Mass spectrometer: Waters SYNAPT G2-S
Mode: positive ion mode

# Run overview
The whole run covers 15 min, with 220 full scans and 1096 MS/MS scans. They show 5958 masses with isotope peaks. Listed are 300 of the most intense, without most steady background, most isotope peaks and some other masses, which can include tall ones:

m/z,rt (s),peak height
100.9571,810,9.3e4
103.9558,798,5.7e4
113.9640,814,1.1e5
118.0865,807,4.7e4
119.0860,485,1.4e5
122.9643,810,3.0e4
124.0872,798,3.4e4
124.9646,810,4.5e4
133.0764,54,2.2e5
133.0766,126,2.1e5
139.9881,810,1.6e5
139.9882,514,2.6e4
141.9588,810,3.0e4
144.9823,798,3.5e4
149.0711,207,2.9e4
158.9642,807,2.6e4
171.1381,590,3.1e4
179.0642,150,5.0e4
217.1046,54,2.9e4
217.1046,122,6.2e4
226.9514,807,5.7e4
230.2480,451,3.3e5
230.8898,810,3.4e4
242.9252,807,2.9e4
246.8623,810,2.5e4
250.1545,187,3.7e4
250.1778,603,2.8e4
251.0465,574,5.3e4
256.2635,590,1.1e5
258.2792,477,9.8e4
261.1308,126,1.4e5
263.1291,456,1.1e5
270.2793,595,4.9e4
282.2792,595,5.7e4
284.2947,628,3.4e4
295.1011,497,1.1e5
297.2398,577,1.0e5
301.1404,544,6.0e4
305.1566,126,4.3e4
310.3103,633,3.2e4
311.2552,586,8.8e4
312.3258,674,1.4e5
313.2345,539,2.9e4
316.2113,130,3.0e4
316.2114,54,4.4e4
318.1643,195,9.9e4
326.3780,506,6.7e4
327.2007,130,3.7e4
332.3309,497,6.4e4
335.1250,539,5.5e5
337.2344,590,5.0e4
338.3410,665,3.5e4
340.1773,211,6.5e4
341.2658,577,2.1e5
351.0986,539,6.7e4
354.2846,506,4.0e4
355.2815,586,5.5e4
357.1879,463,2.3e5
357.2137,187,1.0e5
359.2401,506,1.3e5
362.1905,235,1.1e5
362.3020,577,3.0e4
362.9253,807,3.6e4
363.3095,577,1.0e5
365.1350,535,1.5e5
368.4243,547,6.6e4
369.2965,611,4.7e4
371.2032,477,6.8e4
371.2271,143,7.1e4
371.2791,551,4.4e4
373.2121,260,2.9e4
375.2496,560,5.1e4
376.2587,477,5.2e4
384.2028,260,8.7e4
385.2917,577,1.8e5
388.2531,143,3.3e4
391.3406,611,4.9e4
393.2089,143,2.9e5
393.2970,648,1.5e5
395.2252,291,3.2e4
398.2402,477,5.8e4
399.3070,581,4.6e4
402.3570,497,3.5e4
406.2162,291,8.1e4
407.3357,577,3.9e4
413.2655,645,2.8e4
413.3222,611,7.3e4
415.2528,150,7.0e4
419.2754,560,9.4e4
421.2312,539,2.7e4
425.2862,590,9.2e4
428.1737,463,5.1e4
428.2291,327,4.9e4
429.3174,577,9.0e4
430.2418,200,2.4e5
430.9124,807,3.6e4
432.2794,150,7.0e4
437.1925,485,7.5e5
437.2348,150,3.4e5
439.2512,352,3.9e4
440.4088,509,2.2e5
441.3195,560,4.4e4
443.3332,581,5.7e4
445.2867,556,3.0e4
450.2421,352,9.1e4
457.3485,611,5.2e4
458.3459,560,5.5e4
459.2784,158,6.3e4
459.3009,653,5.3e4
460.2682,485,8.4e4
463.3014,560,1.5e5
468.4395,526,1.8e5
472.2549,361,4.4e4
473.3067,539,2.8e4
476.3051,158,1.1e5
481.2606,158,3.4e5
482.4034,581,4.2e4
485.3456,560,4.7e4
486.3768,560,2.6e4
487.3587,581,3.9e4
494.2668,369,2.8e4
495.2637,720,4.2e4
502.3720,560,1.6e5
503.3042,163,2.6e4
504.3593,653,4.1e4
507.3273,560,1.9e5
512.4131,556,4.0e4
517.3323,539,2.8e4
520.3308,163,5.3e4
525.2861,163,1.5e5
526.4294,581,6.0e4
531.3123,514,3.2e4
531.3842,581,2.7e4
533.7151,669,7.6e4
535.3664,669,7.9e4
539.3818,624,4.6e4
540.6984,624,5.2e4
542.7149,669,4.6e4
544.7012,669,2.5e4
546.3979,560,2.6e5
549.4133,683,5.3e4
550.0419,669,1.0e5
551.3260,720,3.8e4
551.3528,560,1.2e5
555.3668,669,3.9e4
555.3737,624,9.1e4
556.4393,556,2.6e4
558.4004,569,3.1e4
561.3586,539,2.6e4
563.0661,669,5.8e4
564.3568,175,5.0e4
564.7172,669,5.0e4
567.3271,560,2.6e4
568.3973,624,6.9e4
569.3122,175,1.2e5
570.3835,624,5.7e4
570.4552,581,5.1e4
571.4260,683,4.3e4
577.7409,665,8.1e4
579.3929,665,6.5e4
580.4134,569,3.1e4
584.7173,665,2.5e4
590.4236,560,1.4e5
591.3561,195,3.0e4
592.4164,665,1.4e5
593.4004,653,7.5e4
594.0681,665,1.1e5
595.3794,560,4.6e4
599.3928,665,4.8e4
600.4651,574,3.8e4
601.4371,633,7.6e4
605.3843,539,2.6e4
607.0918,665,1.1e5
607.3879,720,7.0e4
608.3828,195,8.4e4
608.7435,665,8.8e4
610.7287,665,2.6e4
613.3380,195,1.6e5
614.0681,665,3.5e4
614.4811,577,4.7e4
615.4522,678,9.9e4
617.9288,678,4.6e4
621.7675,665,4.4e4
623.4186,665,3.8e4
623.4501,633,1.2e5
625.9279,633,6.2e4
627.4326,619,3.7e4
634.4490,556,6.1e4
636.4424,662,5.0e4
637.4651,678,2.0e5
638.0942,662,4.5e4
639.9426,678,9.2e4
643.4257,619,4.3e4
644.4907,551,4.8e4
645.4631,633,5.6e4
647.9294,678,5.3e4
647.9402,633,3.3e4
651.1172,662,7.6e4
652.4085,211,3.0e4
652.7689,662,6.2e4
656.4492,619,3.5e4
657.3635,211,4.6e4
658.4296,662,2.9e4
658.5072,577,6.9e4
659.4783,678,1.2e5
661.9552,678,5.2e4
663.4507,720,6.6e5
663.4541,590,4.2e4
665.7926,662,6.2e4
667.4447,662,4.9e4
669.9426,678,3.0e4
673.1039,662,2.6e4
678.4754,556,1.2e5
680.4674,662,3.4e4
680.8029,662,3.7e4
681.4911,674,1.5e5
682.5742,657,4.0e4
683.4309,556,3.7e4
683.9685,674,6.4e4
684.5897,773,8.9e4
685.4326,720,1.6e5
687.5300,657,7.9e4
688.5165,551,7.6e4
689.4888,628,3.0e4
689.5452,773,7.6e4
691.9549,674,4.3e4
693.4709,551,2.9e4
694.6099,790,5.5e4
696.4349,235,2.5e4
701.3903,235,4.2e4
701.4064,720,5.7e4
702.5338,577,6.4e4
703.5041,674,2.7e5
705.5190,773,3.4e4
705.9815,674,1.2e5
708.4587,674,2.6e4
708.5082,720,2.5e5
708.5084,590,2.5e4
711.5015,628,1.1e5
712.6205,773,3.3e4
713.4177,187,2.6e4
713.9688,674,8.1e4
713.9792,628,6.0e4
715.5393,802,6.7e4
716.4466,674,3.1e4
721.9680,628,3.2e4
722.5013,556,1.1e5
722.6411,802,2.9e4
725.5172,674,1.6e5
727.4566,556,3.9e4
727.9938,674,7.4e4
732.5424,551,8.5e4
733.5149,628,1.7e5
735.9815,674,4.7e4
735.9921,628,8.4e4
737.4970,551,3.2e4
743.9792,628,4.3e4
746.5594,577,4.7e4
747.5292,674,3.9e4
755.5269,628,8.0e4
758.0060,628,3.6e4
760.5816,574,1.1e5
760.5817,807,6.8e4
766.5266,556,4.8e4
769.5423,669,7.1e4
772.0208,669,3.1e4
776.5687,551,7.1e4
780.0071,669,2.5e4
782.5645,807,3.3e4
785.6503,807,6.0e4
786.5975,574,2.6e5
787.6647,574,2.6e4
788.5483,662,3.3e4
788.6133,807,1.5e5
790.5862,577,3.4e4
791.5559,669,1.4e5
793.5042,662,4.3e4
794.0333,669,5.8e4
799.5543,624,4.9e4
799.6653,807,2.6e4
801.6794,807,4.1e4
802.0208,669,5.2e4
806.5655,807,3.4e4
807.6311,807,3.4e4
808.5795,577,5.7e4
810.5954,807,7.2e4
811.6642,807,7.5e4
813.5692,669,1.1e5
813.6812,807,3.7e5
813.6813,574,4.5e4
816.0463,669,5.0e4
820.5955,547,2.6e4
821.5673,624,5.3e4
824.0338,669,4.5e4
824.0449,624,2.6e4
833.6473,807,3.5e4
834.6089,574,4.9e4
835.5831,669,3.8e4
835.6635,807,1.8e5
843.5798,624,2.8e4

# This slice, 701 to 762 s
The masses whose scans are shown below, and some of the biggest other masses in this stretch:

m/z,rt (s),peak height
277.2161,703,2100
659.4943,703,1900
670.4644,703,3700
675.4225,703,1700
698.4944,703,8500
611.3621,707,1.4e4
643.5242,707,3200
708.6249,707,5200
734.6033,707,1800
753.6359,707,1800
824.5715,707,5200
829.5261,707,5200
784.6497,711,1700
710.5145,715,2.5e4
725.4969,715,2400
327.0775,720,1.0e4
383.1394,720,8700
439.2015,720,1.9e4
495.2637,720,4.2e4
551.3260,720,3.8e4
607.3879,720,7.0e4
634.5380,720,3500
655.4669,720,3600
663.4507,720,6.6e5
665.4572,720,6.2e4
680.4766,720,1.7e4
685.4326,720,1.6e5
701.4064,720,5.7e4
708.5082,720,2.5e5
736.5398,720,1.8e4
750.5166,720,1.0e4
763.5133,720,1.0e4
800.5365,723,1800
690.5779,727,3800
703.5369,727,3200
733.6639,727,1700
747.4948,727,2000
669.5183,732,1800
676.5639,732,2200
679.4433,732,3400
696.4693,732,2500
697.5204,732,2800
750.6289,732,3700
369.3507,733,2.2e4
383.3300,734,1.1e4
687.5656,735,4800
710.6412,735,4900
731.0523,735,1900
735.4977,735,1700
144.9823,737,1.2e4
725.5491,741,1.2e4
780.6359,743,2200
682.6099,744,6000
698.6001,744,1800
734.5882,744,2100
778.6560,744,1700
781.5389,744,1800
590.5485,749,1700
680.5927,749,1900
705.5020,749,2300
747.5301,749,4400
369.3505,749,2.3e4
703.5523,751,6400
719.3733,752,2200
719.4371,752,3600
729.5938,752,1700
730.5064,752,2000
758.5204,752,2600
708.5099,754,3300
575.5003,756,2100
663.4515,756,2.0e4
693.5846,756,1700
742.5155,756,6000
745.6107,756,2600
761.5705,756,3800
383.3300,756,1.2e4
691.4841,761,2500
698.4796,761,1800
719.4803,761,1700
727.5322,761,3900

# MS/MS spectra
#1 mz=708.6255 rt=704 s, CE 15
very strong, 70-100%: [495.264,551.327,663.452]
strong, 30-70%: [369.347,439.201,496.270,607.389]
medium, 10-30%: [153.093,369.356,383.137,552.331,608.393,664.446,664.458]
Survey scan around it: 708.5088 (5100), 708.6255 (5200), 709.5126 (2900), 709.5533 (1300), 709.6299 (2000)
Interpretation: Formula: undetermined. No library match. The spectrum may be mixed.

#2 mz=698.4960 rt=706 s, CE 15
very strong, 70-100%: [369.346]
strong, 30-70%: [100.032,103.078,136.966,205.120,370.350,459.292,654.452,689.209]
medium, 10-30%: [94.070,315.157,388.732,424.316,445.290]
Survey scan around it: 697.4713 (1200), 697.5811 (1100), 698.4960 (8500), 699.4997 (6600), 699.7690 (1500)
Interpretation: Formula: undetermined. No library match. The spectrum may be mixed.

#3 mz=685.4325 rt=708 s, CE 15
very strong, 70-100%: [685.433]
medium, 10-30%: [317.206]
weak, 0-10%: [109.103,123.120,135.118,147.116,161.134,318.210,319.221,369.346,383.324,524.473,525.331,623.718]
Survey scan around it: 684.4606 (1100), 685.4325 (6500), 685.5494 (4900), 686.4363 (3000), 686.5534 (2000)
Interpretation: The ion is C42H63NaO4P+. Another ion of the same compound would help confirm this. The spectrum may be mixed.

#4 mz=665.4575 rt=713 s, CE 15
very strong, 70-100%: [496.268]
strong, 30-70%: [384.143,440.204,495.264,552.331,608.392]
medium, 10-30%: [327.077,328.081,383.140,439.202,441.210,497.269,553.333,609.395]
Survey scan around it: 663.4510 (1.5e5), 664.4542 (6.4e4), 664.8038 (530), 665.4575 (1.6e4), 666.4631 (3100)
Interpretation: The ion is C42H64O4P+. The selected precursor is its M+2 isotope peak.

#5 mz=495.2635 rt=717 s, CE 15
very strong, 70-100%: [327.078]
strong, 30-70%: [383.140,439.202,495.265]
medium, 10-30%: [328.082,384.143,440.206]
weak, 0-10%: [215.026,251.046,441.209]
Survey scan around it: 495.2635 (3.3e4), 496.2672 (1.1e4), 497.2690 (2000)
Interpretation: The ion is C30H40O4P+. Likely class: Organic phosphoric acids and derivatives.
Assigned peaks:
251.046 C12H12O4P+
327.078 C18H16O4P+
383.140 C22H24O4P+
439.202 C26H32O4P+ (C4H8 lost)
495.265 C30H40O4P+ precursor

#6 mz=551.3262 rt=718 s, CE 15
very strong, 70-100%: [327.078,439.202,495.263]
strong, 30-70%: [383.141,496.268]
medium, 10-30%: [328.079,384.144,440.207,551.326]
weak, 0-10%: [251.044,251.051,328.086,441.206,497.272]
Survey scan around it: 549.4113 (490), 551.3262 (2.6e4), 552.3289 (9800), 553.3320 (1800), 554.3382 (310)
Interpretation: [M+H]+ of C34H47O4P; best candidate, uncertain: bis(2,4-ditert-butylphenyl) phenyl phosphate, CC(C)(C)c1ccc(OP(=O)(Oc2ccccc2)Oc2ccc(C(C)(C)C)cc2C(C)(C)C)c(C(C)(C)C)c1. Likely class: Organic phosphoric acids and derivatives.
Candidates for C34H47O4P [M+H]+, with the chance of each:
bis(2,4-ditert-butylphenyl) phenyl phosphate, CC(C)(C)c1ccc(OP(=O)(Oc2ccccc2)Oc2ccc(C(C)(C)C)cc2C(C)(C)C)c(C(C)(C)C)c1: 67%
other: 33%
Assigned peaks:
327.078 C18H16O4P+
383.141 C22H24O4P+
439.202 C26H32O4P+
495.263 C30H40O4P+ (C4H8 lost)
551.326 C34H48O4P+ precursor

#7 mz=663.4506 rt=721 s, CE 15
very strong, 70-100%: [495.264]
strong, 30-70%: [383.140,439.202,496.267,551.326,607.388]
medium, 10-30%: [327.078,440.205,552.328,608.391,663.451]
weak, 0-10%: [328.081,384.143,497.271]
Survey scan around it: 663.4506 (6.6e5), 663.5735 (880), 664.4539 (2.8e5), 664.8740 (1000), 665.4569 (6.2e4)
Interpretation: This mass peaks at the same time as that of scan 3, and together they fit one molecule, C42H63O4P, as [M+Na]+ there and [M+H]+ here. [M+H]+ of Tris(2,4-di-tert-butylphenyl)phosphate (C42H63O4P); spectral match. CC(C)(C)c1ccc(OP(=O)(Oc2ccc(C(C)(C)C)cc2C(C)(C)C)Oc2ccc(C(C)(C)C)cc2C(C)(C)C)c(C(C)(C)C)c1 Stereochemistry is not determined. (Organic acids and derivatives / Organic phosphoric acids and derivatives).
Assigned peaks:
327.078 C18H16O4P+
383.140 C22H24O4P+
439.202 C26H32O4P+
495.264 C30H40O4P+
551.326 C34H48O4P+
607.388 C38H56O4P+ (C4H8 lost)
663.451 C42H64O4P+ precursor

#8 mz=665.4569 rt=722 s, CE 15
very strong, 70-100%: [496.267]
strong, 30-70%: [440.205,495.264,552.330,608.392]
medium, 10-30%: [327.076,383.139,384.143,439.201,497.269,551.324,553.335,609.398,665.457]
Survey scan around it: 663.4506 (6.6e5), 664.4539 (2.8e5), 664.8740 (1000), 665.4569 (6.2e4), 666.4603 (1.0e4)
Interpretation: The ion is C42H64O4P+. The selected precursor is its M+2 isotope peak.

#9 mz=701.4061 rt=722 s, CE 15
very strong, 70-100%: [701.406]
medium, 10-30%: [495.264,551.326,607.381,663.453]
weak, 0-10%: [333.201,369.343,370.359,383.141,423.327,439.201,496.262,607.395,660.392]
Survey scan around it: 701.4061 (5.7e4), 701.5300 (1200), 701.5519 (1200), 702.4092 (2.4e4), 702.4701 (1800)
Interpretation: Elutes with scan 7, and the two masses fit one molecule, C42H63O4P, as [M+H]+ there and [M+K]+ here. That would make the ion C42H63KO4P+.

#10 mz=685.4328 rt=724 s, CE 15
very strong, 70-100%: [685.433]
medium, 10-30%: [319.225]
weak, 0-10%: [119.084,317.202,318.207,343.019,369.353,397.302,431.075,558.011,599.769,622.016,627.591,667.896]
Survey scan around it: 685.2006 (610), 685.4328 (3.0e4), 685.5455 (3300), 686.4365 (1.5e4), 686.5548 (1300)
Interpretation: Appears at about the same time as scan 7, and the two masses fit one molecule, C42H63O4P, as [M+H]+ there and [M+Na]+ here. That would make the ion C42H63NaO4P+.

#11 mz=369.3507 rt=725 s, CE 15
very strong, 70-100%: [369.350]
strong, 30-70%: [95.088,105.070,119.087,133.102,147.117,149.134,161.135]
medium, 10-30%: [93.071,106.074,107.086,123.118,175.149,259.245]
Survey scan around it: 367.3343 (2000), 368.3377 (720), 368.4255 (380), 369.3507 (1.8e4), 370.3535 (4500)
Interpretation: Tentatively Cholesterol, CC(C)CCCC(C)C1CCC2C3CC=C4CC(O)CCC4(C)C3CCC12C or a related isomer (C27H46O, [M+H-H2O]+). Likely class: Steroids and steroid derivatives.
Assigned peaks:
93.071 C7H9+
105.070 C8H9+
107.086 C8H11+
133.102 C10H13+
147.117 C11H15+
149.134 C11H17+
175.149 C13H19+
369.350 C27H45+ precursor

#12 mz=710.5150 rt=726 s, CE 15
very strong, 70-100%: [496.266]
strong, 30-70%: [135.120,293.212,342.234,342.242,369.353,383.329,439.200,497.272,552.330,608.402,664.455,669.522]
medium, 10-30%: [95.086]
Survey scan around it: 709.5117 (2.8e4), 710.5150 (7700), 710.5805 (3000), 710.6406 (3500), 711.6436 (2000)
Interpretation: Formula: undetermined. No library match. The spectrum may be mixed.

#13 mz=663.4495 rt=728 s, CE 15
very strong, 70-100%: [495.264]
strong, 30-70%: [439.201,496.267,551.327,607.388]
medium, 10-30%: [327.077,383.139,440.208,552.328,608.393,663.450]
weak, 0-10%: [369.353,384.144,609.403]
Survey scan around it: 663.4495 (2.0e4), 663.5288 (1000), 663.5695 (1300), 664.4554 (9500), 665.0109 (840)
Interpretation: This mass peaks at the same time as that of scan 3, and together they fit one molecule, C42H63O4P, as [M+Na]+ there and [M+H]+ here. [M+H]+, C42H63O4P, CC(C)(C)c1ccc(OP(=O)(Oc2ccc(C(C)(C)C)cc2C(C)(C)C)Oc2ccc(C(C)(C)C)cc2C(C)(C)C)c(C(C)(C)C)c1, Tris(2,4-di-tert-butylphenyl)phosphate [level 2]. Belongs to Organic acids and derivatives > Organic phosphoric acids and derivatives.
Assigned peaks:
327.077 C18H16O4P+
383.139 C22H24O4P+
439.201 C26H32O4P+
495.264 C30H40O4P+
551.327 C34H48O4P+
607.388 C38H56O4P+ (C4H8 lost)
609.403 C38H58O4P+ (C4H6 lost)
663.450 C42H64O4P+ precursor

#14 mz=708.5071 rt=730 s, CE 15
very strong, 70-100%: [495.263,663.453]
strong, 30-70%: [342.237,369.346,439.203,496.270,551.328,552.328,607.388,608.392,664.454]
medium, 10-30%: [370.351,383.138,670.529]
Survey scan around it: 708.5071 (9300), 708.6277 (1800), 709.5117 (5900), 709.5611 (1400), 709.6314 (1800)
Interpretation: Precursor loses C2H7N to 663.453. Formula: undetermined. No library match. The spectrum may be mixed.

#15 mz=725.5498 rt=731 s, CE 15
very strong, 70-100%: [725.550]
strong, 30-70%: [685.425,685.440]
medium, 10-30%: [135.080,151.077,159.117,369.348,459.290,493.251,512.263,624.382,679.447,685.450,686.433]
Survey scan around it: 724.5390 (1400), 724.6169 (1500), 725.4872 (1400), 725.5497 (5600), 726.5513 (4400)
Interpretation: Formula: undetermined. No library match. The spectrum may be mixed.

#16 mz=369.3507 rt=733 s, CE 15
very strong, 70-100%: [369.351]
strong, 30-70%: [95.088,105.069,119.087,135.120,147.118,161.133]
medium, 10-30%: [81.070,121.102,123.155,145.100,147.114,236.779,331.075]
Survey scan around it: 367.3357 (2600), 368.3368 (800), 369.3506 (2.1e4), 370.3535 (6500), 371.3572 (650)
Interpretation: The ion is C27H45+.

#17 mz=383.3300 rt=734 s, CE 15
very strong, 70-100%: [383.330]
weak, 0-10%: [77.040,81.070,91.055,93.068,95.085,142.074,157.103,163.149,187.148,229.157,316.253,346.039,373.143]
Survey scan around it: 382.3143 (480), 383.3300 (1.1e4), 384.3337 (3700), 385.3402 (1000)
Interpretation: Tentative composition C27H43O+.

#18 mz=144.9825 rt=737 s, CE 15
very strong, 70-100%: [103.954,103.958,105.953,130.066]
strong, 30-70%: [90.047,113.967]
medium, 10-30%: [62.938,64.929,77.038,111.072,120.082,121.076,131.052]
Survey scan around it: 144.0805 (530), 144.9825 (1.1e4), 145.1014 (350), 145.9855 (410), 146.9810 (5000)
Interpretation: Formula: undetermined. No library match.

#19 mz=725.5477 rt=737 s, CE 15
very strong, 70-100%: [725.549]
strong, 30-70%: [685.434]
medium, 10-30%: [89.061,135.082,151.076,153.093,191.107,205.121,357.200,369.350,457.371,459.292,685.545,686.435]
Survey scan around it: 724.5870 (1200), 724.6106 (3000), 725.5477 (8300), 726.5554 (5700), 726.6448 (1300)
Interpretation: Formula: undetermined. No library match. The spectrum may be mixed.

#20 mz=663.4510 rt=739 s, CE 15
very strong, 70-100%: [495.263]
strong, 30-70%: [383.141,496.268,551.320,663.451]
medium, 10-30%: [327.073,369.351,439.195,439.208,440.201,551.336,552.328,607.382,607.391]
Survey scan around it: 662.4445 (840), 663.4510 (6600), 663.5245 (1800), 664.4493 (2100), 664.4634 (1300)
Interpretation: This mass peaks at the same time as that of scan 3, and together they fit one molecule, C42H63O4P, as [M+Na]+ there and [M+H]+ here. [M+H]+ of C42H63O4P; best candidate, uncertain: Tris(2,4-di-tert-butylphenyl)phosphate, CC(C)(C)c1ccc(OP(=O)(Oc2ccc(C(C)(C)C)cc2C(C)(C)C)Oc2ccc(C(C)(C)C)cc2C(C)(C)C)c(C(C)(C)C)c1. The spectrum may be mixed.

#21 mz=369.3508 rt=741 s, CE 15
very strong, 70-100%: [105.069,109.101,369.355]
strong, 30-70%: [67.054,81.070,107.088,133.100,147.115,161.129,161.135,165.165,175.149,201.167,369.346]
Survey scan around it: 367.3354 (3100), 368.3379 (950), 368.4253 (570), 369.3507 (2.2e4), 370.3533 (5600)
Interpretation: Tentative composition C27H45+.

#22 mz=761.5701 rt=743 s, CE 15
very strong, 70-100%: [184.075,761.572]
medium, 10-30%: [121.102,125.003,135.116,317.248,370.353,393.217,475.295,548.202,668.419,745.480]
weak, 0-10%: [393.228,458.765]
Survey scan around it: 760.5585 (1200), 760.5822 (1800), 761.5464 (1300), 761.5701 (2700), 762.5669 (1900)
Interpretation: Formula: undetermined. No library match. The spectrum may be mixed.

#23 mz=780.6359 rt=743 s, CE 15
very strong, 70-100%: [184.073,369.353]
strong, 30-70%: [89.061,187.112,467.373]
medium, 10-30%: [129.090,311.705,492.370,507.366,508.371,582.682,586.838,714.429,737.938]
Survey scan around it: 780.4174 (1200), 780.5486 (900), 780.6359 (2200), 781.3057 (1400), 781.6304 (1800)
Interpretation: Formula: undetermined. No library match. The spectrum may be mixed.

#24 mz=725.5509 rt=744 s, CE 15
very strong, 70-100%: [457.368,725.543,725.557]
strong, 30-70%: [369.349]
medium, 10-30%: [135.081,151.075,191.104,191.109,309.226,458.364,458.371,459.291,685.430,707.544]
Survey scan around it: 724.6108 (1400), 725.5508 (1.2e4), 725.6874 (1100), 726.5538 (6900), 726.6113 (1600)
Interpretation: Formula: undetermined. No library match. The spectrum may be mixed.

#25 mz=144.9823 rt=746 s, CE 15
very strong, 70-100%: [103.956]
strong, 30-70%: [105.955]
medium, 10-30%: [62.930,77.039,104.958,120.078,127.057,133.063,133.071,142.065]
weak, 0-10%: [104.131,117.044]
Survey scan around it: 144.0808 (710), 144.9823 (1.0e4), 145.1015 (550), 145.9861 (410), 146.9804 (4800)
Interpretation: Formula: undetermined. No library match.

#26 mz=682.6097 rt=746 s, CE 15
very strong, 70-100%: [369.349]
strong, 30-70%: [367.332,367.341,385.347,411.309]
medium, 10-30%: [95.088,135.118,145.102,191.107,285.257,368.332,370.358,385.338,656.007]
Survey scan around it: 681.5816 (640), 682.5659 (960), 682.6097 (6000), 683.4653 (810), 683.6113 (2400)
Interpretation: Formula: undetermined. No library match. The spectrum may be mixed.

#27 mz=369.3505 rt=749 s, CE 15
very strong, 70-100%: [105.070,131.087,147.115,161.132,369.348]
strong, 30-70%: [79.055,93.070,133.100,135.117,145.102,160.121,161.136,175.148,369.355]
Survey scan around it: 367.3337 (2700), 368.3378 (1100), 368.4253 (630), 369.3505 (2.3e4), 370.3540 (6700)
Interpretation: The ion is C27H45+.
Candidates for C27H44 [M+H]+, with the chance of each:
CC(C)CCCC(C)C1CCC2C3C=CC4=CCCCC4(C)C3CCC12C: 14%
CC(C)CCCC(C)C1CCC2C3C=CC45CC4CCC5(C)C3CCC12C: 7%
Cholesta-3,5-diene, CC(C)CCCC(C)C1CCC2C3CC=C4C=CCCC4(C)C3CCC12C: 7%
other: 72%
Assigned peaks:
79.055 C6H7+
93.070 C7H9+
105.070 C8H9+
131.087 C10H11+
135.117 C10H15+
145.102 C11H13+
161.132 C12H17+
175.148 C13H19+
369.355 C27H45+ precursor

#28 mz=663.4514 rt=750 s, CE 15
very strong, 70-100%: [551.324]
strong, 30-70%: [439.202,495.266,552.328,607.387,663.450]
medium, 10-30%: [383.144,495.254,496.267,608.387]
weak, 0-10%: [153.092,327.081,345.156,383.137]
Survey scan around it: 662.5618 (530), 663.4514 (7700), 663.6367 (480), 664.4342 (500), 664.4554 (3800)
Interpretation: Tris(2,4-di-tert-butylphenyl)phosphate, C42H63O4P, [M+H]+, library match (level 2). SMILES CC(C)(C)c1ccc(OP(=O)(Oc2ccc(C(C)(C)C)cc2C(C)(C)C)Oc2ccc(C(C)(C)C)cc2C(C)(C)C)c(C(C)(C)C)c1 Isomers are not excluded. Compound class: Organic acids and derivatives / Organic phosphoric acids and derivatives.
Assigned peaks:
383.144 C22H24O4P+
439.202 C26H32O4P+
495.266 C30H40O4P+
663.450 C42H64O4P+ precursor

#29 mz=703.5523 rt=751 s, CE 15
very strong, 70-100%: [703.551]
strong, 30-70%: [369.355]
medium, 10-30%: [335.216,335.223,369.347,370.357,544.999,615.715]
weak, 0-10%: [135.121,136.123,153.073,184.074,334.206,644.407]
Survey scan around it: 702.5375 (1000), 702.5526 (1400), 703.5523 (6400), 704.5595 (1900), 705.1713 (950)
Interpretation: Formula: undetermined. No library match. The spectrum may be mixed.

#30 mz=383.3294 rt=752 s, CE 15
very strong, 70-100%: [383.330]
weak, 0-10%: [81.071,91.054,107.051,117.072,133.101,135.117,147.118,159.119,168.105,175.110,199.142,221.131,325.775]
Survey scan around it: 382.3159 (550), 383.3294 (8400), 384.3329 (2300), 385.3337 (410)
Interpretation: Tentative composition C27H43O+.

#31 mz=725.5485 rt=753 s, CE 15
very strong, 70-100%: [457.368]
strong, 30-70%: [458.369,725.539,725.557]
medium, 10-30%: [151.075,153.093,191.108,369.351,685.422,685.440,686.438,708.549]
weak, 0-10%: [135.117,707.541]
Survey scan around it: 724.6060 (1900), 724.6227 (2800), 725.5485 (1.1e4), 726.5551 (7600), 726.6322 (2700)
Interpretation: Formula: undetermined. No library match. The spectrum may be mixed.

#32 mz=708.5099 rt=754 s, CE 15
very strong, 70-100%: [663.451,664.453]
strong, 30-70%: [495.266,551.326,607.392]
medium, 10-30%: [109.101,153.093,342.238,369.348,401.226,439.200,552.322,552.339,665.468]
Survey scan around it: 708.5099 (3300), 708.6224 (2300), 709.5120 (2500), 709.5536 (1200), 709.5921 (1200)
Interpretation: Formula: undetermined. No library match. The spectrum may be mixed.

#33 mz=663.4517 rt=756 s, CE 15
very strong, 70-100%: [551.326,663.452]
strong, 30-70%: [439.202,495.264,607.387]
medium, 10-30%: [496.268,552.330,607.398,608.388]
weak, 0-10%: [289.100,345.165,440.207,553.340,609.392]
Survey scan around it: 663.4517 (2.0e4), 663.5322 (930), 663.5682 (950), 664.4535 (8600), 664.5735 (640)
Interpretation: C42H63O4P, seen as [M+H]+. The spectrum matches Tris(2,4-di-tert-butylphenyl)phosphate, CC(C)(C)c1ccc(OP(=O)(Oc2ccc(C(C)(C)C)cc2C(C)(C)C)Oc2ccc(C(C)(C)C)cc2C(C)(C)C)c(C(C)(C)C)c1 (MSI level 2). (Organic acids and derivatives > Organic phosphoric acids and derivatives).
Assigned peaks:
439.202 C26H32O4P+
495.264 C30H40O4P+
551.326 C34H48O4P+
663.452 C42H64O4P+ precursor

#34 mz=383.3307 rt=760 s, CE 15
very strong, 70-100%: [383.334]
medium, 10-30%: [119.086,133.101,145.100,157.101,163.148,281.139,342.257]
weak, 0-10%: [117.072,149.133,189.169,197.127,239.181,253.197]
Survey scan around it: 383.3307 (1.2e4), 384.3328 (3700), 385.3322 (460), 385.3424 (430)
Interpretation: Tentative composition C27H43O+.

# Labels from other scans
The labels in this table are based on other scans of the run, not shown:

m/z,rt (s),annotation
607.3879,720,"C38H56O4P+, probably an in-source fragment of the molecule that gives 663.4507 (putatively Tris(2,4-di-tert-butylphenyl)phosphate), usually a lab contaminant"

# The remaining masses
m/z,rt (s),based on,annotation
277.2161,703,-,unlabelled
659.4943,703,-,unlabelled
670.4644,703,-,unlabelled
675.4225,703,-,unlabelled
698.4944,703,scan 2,unlabelled
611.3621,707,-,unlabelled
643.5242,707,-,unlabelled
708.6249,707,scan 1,unlabelled
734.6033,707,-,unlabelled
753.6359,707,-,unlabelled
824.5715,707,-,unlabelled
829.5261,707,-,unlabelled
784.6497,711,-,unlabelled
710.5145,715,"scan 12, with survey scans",probably an isotope peak of 708.5082
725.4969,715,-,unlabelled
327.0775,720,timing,"probably an in-source fragment of the molecule that gives 663.4507 (putatively Tris(2,4-di-tert-butylphenyl)phosphate), usually a lab contaminant"
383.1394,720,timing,"probably an in-source fragment of the molecule that gives 663.4507 (putatively Tris(2,4-di-tert-butylphenyl)phosphate), usually a lab contaminant"
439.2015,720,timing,"probably an in-source fragment of the molecule that gives 663.4507 (putatively Tris(2,4-di-tert-butylphenyl)phosphate), usually a lab contaminant"
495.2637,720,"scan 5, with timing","C30H40O4P+, probably an in-source fragment of the molecule that gives 663.4507 (putatively Tris(2,4-di-tert-butylphenyl)phosphate), usually a lab contaminant"
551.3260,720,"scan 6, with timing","tentatively bis(2,4-ditert-butylphenyl) phenyl phosphate, C34H47O4P [M+H]+, usually a lab contaminant, though it may just be an in-source fragment of the molecule that gives 663.4507 (putatively Tris(2,4-di-tert-butylphenyl)phosphate), usually a lab contaminant"
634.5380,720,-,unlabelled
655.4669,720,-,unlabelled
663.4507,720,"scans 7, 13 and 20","putatively Tris(2,4-di-tert-butylphenyl)phosphate, C42H63O4P [M+H]+, usually a lab contaminant"
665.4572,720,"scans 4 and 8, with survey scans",probably an isotope peak of 663.4507
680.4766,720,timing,"probably [M+NH4]+ of the molecule that gives 663.4507 (putatively Tris(2,4-di-tert-butylphenyl)phosphate), usually a lab contaminant"
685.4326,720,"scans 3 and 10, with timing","probably [M+Na]+ of the molecule that gives 663.4507 (putatively Tris(2,4-di-tert-butylphenyl)phosphate), usually a lab contaminant"
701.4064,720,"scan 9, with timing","probably [M+K]+ of the molecule that gives 663.4507 (putatively Tris(2,4-di-tert-butylphenyl)phosphate), usually a lab contaminant"
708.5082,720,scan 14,unlabelled
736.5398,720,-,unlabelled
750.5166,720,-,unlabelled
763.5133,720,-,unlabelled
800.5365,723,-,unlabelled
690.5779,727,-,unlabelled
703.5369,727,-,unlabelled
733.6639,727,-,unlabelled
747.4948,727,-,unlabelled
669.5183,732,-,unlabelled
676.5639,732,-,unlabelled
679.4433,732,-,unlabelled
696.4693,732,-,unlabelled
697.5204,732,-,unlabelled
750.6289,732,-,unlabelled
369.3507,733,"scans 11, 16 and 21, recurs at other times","tentatively Cholesterol or an isomer, C27H46O [M+H-H2O]+ (perhaps background, or a peak's tail)"
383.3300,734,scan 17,tentatively C27H43O+
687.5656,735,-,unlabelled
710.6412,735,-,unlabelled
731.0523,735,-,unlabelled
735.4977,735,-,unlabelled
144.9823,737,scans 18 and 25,unlabelled
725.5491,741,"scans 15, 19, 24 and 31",unlabelled
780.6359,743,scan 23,unlabelled
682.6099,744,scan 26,unlabelled
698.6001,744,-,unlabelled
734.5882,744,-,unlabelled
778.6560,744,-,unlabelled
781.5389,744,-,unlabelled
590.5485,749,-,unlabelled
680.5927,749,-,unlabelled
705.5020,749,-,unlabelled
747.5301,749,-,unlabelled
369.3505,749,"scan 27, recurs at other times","C27H45+ (perhaps background, or a peak's tail)"
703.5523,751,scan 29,unlabelled
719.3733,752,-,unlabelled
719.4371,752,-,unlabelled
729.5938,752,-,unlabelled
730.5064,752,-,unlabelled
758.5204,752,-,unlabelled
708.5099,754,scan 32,unlabelled
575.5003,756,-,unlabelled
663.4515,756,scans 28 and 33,"putatively Tris(2,4-di-tert-butylphenyl)phosphate, C42H63O4P [M+H]+, usually a lab contaminant"
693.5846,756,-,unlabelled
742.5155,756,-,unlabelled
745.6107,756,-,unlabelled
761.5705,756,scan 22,unlabelled
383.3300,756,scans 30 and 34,tentatively C27H43O+
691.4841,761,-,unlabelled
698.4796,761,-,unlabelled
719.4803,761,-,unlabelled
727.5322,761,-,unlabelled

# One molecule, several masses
- At 720 s, 9 masses probably come from one molecule, putatively Tris(2,4-di-tert-butylphenyl)phosphate (C42H63O4P), usually a lab contaminant: 663.4507 [M+H]+, 685.4326 [M+Na]+, 680.4766 [M+NH4]+, 701.4064 [M+K]+, 327.0775 fragment, 383.1394 fragment, 439.2015 fragment, 495.2637 fragment and 607.3879 fragment.